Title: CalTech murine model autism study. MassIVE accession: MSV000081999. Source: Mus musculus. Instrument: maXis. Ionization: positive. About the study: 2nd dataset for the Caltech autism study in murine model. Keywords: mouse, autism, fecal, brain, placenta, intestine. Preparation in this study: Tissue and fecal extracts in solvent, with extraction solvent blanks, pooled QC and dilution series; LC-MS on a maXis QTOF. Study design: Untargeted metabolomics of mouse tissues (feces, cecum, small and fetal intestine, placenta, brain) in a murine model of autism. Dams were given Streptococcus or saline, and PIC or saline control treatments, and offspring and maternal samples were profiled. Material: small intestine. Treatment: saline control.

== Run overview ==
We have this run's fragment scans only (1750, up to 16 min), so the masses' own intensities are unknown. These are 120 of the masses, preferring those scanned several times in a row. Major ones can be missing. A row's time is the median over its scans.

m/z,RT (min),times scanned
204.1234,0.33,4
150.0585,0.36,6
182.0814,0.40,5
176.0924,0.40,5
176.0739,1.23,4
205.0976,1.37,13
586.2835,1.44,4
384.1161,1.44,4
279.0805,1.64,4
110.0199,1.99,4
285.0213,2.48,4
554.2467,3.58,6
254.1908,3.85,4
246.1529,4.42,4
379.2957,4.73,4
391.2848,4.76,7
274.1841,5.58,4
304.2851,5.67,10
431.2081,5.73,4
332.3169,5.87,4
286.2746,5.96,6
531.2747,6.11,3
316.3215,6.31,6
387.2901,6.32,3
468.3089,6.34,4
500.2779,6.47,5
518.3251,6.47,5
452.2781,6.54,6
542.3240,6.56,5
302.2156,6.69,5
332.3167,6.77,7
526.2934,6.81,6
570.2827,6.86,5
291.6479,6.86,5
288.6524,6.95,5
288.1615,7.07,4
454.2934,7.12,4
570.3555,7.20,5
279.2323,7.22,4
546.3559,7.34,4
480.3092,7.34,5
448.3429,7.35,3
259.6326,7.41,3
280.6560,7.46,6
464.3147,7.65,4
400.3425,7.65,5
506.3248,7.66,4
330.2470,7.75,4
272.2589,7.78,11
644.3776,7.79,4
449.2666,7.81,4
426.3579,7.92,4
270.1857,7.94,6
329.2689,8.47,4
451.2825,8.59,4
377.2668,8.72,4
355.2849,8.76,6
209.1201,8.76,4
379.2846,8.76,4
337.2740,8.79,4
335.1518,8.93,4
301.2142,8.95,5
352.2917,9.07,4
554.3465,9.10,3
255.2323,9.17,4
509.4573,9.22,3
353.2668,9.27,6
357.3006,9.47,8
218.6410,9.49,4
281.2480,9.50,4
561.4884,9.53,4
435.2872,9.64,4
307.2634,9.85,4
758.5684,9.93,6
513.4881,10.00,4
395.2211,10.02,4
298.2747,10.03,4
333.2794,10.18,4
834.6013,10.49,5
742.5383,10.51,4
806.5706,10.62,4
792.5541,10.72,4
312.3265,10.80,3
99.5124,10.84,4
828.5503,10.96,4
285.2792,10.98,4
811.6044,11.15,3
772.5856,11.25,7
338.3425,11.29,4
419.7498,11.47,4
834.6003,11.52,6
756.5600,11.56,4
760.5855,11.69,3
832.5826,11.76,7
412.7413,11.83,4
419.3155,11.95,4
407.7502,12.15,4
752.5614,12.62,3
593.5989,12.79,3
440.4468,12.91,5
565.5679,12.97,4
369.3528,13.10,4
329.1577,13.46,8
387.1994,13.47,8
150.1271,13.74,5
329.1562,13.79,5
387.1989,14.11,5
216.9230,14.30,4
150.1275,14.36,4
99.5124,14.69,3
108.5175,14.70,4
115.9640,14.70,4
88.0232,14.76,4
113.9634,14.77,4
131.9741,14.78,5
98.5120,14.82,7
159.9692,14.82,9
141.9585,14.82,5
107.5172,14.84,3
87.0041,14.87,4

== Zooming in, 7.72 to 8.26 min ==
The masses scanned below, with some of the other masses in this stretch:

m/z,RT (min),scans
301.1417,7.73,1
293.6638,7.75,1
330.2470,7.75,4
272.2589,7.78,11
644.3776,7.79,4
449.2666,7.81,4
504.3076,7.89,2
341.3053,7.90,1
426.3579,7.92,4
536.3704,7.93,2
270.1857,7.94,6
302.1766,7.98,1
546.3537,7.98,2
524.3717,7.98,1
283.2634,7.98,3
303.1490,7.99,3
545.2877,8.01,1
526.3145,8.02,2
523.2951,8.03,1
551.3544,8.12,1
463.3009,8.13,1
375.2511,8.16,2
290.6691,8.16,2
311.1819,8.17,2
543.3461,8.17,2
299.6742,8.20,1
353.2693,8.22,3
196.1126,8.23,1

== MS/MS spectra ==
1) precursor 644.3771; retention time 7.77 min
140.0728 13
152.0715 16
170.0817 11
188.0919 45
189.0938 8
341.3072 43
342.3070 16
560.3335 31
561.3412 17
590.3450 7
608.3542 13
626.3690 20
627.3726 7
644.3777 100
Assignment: Likely formula C29H58NO12P ([M+H]+, ion C29H59NO12P+). (p = 0.90). Likely class: Glycerophospholipids.
Annotated peaks:
- m/z 644.3777 C29H59NO12P+ (precursor)
- m/z 608.3542 C29H55NO10P+ (loss of 2 H2O)
- m/z 590.3450 C29H53NO9P+ (loss of 3 H2O)
- m/z 561.3412 C25H54O11P+ (loss of C4H5NO)
- m/z 560.3335 C28H51NO8P+
- m/z 341.3072 C24H39N+•
- m/z 188.0919 C8H14NO4+
- m/z 170.0817 C8H12NO3+
- m/z 152.0715 C8H10NO2+
Ranked candidates for C29H58NO12P [M+H]+:
- 0.32 CCCCCCCCCCCCCCCCCC(=O)OCC(O)COP(=O)(O)OCCNCC1(O)OCC(O)C(O)C1O
- 0.17 CCCCCCCCCCCCCCCCCC(=O)OC(CO)COP(=O)(O)OCCNCC1(O)OCC(O)C(O)C1O
- 0.51 something else

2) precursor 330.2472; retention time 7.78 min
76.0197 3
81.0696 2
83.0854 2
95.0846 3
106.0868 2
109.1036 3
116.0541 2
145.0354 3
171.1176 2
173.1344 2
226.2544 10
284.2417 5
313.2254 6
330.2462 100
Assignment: The ion is C18H36NO2S+. A better scan would help confirm this.

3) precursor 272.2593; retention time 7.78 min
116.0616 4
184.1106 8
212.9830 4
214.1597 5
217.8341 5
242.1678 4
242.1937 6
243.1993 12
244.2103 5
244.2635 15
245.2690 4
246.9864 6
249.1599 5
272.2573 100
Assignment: Ion formula probably C16H34NO2+.

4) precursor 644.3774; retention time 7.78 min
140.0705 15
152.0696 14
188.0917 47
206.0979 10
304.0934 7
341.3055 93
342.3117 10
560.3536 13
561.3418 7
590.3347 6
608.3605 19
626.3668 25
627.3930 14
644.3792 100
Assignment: Ion formula probably C29H59NO12P+. (p = 0.56).
Annotated peaks:
- m/z 644.3792 C29H59NO12P+ (precursor)
- m/z 626.3668 C29H57NO11P+ (loss of H2O)
- m/z 560.3536 C25H55NO10P+ (loss of C4H4O2)
- m/z 341.3055 C21H41O3+
- m/z 304.0934 C12H19NO6P+
- m/z 188.0917 C8H14NO4+
- m/z 152.0696 C8H10NO2+
- m/z 140.0705 C7H10NO2+
Ranked candidates for C29H58NO12P [M+H]+:
- 0.32 CCCCCCCCCCCCCCCCCC(=O)OCC(O)COP(=O)(O)OCCNCC1(O)OCC(O)C(O)C1O
- 0.14 CCCCCCCCCCCCCCCCCC(=O)OC(CO)COP(=O)(O)OCCNCC1(O)OCC(O)C(O)C1O
- 0.54 something else

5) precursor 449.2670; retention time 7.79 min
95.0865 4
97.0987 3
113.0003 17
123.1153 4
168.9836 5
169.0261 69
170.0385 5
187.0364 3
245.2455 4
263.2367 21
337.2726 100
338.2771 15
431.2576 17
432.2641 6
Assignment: Likely formula C22H41O7P ([M+H]+, ion C22H42O7P+). (p = 0.93). Likely class: Glycerophospholipids.
Annotated peaks:
- m/z 337.2726 C21H37O3+ (loss of CH5O4P)
- m/z 263.2367 C18H31O+ (loss of C4H11O6P)
- m/z 169.0261 C4H10O5P+
- m/z 113.0003 CH6O4P+
Ranked candidates for C22H41O7P [M+H]+:
- 0.50 CCCCCC=CCC=CCCCCCCCC(=O)OCC(O)COP(=O)(O)OC
- 0.05 CCCCCC=CCC=CCCCCCCCC(=O)OC(CO)COP(=O)(O)OC (in silico)
- 0.45 something else

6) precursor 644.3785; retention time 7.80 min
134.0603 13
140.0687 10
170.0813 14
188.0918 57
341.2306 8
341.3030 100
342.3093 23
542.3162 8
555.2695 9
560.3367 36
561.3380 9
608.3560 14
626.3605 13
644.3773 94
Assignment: Ion formula probably C29H59NO12P+.

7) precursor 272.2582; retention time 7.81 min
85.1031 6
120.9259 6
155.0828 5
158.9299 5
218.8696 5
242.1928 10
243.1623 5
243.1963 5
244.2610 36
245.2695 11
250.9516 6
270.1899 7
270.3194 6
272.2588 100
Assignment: Ion formula probably C16H34NO2+.

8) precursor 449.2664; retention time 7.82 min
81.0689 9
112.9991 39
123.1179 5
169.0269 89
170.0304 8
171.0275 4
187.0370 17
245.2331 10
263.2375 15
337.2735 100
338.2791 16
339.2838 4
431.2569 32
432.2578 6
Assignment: Tentatively CCCCCC=CCC=CCCCCCCCC(=O)OCC(O)COP(=O)(O)OC or a related isomer (C22H41O7P, [M+H]+). (p = 0.55). Likely class: Glycerophospholipids.
Annotated peaks:
- m/z 431.2569 C22H40O6P+ (loss of H2O)
- m/z 337.2735 C21H37O3+ (loss of CH5O4P)
- m/z 263.2375 C18H31O+ (loss of C4H11O6P)
- m/z 187.0370 C4H12O6P+
- m/z 169.0269 C4H10O5P+
- m/z 112.9991 CH6O4P+
- m/z 81.0689 C6H9+

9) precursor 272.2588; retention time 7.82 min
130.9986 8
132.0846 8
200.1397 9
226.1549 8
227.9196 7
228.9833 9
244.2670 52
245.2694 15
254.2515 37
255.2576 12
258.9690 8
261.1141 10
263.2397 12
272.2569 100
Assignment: Ion formula probably C16H34NO2+.

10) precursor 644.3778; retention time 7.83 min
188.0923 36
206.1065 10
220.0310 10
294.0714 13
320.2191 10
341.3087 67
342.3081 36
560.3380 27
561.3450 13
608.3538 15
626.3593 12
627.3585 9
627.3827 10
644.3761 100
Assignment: Ion formula probably C29H59NO12P+. (p = 0.57).
Annotated peaks:
- m/z 644.3761 C29H59NO12P+ (precursor)
- m/z 608.3538 C29H55NO10P+ (loss of 2 H2O)
- m/z 341.3087 C24H39N+•
- m/z 188.0923 C8H14NO4+
Ranked candidates for C29H58NO12P [M+H]+:
- 0.22 CCCCCCCCCCCCCCCCCC(=O)OCC(O)COP(=O)(O)OCCNCC1(O)OCC(O)C(O)C1O
- 0.17 CCCCCCCCCCCCCCCCCC(=O)OC(CO)COP(=O)(O)OCCNCC1(O)OCC(O)C(O)C1O
- 0.61 something else

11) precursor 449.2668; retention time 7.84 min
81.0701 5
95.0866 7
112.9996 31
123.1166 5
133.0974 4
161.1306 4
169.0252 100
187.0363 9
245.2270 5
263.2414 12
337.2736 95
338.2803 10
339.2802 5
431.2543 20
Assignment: Tentatively CCCCCC=CCC=CCCCCCCCC(=O)OCC(O)COP(=O)(O)OC or a related isomer (C22H41O7P, [M+H]+). (p = 0.57). Likely class: Glycerophospholipids.
Annotated peaks:
- m/z 431.2543 C22H40O6P+ (loss of H2O)
- m/z 337.2736 C21H37O3+ (loss of CH5O4P)
- m/z 245.2270 C18H29+
- m/z 187.0363 C4H12O6P+
- m/z 169.0252 C4H10O5P+
- m/z 123.1166 C9H15+
- m/z 112.9996 CH6O4P+
- m/z 81.0701 C6H9+

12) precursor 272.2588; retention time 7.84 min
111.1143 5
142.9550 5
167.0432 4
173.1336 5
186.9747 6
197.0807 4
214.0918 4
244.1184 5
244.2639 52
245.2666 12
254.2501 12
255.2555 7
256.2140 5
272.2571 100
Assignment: The ion is C16H34NO2+. (p = 0.93).
Annotated peaks:
- m/z 272.2571 C16H34NO2+ (precursor)
- m/z 244.2639 C15H34NO+ (loss of CO)

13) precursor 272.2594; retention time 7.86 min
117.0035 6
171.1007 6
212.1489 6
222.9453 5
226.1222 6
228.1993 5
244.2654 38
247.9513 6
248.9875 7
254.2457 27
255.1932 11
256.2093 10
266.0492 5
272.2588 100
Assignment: The ion is C16H34NO2+. A better scan would help confirm this.

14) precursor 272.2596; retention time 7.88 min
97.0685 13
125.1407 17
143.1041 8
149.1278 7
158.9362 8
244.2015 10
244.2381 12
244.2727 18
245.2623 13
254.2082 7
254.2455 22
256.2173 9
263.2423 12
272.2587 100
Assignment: The ion is C16H34NO2+. A better scan would help confirm this.

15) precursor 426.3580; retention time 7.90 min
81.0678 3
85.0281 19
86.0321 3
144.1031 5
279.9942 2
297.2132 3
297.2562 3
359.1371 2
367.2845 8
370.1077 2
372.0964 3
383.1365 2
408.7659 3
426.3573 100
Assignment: Lipid: CAR 18:1 (C25H47NO4, [M+H]+).
Annotated peaks:
- m/z 426.3573 C25H48NO4+ (precursor)
- m/z 367.2845 C22H39O4+ (loss of C3H9N)
- m/z 297.2562 C22H33+
- m/z 85.0281 C4H5O2+

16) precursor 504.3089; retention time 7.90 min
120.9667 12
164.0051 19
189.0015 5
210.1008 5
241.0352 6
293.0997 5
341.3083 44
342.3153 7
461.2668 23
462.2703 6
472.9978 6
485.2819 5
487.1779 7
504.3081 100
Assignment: Ion formula probably C23H48NNaO7P+. A better scan would help confirm this.

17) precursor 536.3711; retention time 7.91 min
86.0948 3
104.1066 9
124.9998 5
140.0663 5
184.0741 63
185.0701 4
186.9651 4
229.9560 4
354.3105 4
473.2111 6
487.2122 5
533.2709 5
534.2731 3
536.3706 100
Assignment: LPC 19:1, C27H54NO7P, [M+H]+; lysophosphatidylcholine by its class-specific fragments.
Annotated peaks:
- m/z 536.3706 C27H55NO7P+ (precursor)
- m/z 184.0741 C5H15NO4P+
- m/z 124.9998 C2H6O4P+
- m/z 104.1066 C5H14NO+

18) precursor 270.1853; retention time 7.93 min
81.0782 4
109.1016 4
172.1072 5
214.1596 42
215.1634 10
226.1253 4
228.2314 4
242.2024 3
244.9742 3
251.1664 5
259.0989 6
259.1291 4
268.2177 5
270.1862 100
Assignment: Ion formula probably C18H24NO+. (p = 0.84).
Annotated peaks:
- m/z 270.1862 C18H24NO+ (precursor)
- m/z 251.1664 C18H21N+•
- m/z 214.1596 C15H20N+ (loss of C3H4O)
- m/z 109.1016 C8H13+ (loss of C10H11NO)

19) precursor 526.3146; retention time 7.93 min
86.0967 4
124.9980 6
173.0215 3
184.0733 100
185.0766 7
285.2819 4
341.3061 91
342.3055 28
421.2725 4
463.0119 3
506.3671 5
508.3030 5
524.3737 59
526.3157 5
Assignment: Lipid LPS 18:0 (C24H48NO9P, [M+H]+); chains and positions are not fixed. (p = 0.90).
Annotated peaks:
- m/z 526.3157 C24H49NO9P+ (precursor)
- m/z 508.3030 C24H47NO8P+ (loss of H2O)
- m/z 421.2725 C21H42O6P+ (loss of C3H7NO3)
- m/z 341.3061 C21H41O3+ (loss of C3H8NO6P)
- m/z 184.0733 C5H15NO4P+
- m/z 86.0967 C5H12N+

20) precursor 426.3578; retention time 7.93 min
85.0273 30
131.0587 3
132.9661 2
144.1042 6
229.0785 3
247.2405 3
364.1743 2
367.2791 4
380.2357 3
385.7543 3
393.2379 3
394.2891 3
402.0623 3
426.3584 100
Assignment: Ion formula probably C25H48NO4+.

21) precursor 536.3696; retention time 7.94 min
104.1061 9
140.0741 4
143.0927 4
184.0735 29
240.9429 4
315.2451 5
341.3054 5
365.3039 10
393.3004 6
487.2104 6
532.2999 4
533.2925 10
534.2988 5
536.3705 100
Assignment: [M+H]+ of LPC 19:1, C27H54NO7P (rule-based lipid annotation).
Annotated peaks:
- m/z 536.3705 C27H55NO7P+ (precursor)
- m/z 393.3004 C24H41O4+
- m/z 365.3039 C23H41O3+
- m/z 341.3054 C21H41O3+ (loss of C6H14NO4P)
- m/z 184.0735 C5H15NO4P+
- m/z 104.1061 C5H14NO+

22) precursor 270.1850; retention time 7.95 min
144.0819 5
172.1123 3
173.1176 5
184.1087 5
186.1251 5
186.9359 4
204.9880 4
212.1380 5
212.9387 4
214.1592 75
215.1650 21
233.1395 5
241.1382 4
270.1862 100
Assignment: Likely formula C18H23NO ([M+H]+, ion C18H24NO+). A better scan would help confirm this. (p = 0.90).
Annotated peaks:
- m/z 270.1862 C18H24NO+ (precursor)
- m/z 214.1592 C15H20N+ (loss of C3H4O)
- m/z 172.1123 C12H14N+ (loss of C6H10O)

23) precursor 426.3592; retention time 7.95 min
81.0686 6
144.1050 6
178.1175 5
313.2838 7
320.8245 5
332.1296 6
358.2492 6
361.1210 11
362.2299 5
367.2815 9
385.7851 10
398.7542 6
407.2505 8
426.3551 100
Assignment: Ion formula probably C25H48NO4+. A better scan would help confirm this.

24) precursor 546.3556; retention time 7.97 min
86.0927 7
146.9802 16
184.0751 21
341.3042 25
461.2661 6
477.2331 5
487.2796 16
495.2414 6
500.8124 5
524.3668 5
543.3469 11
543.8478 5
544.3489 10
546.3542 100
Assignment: The ion is C28H53NO7P+. A better scan would help confirm this.

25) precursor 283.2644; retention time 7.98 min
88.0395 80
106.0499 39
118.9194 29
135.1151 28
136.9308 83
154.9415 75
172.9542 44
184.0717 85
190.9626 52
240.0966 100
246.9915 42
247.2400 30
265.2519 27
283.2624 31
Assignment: Unassigned.

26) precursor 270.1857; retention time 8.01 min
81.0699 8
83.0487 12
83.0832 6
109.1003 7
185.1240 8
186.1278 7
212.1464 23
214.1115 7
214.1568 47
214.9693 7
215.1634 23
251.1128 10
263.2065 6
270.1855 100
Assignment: Ion formula probably C18H24NO+.

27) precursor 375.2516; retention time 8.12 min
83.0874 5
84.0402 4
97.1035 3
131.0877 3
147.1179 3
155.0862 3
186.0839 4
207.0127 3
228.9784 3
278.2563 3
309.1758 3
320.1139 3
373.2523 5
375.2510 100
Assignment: Ion formula probably C21H36NaO4+. A better scan would help confirm this.

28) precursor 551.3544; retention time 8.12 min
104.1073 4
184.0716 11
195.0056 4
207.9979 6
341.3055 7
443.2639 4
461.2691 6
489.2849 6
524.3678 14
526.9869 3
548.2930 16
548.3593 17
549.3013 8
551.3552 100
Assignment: Low-mass fragments fit 104.1073 C5H14NO+.

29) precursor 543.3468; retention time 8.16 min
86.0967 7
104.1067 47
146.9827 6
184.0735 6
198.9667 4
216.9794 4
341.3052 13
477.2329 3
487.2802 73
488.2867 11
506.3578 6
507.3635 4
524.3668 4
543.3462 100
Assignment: Low-mass fragments fit 104.1067 C5H14NO+, 86.0967 C5H12N+.

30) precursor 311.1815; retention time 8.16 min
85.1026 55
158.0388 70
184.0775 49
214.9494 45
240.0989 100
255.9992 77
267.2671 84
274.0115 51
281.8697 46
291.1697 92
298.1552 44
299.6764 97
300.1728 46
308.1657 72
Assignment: Unknown.

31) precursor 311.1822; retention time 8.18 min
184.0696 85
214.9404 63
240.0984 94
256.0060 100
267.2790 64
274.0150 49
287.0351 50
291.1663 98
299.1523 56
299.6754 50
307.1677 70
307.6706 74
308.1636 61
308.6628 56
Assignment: Unassigned.

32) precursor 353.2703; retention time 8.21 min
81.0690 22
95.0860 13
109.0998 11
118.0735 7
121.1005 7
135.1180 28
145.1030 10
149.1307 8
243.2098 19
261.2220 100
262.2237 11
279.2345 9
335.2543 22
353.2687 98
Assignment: Likely formula C21H36O4 ([M+H]+, ion C21H37O4+). A better scan would help confirm this. (p = 0.77).
Annotated peaks:
- m/z 353.2687 C21H37O4+ (precursor)
- m/z 261.2220 C18H29O+ (loss of C3H8O3)
- m/z 243.2098 C18H27+
- m/z 121.1005 C9H13+
- m/z 95.0860 C7H11+
- m/z 81.0690 C6H9+

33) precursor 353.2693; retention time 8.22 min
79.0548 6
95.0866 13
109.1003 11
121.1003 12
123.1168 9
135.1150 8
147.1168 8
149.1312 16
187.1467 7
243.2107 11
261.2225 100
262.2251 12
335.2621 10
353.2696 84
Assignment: The ion is C21H37O4+. A better scan would help confirm this.

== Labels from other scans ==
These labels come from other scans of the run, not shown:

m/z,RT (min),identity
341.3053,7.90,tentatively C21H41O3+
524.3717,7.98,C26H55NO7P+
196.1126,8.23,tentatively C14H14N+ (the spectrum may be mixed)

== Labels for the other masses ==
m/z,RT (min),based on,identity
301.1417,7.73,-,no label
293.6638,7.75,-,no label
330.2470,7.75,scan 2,probably C18H36NO2S+
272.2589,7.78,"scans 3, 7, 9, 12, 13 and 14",tentatively C16H34NO2+
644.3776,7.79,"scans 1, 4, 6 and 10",probably C29H58NO12P [M+H]+
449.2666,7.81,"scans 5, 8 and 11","tentatively CCCCCC=CCC=CCCCCCCCC(=O)OCC(O)COP(=O)(O)OC or an isomer, C22H41O7P [M+H]+"
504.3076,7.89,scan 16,tentatively C23H48NNaO7P+
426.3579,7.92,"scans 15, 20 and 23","CAR 18:1, C25H47NO4 [M+H]+"
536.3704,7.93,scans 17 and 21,"LPC 19:1, C27H54NO7P [M+H]+"
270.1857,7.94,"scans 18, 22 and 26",probably C18H23NO [M+H]+
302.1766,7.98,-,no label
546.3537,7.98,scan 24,probably C28H53NO7P+
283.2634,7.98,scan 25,no label
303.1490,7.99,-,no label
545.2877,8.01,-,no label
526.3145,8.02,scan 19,"LPS 18:0, C24H48NO9P [M+H]+"
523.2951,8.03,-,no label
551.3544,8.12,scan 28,no label
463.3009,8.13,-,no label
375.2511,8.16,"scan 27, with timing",probably [M+Na]+ of the molecule that gives 353.2693 (C21H36O4)
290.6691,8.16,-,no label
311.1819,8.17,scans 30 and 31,no label
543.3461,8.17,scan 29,no label
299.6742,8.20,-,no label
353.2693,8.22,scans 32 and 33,probably C21H36O4 [M+H]+

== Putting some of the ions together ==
- At 8.22 min, 2 masses probably come from one molecule, C21H36O4: 353.2693 [M+H]+ and 375.2511 [M+Na]+.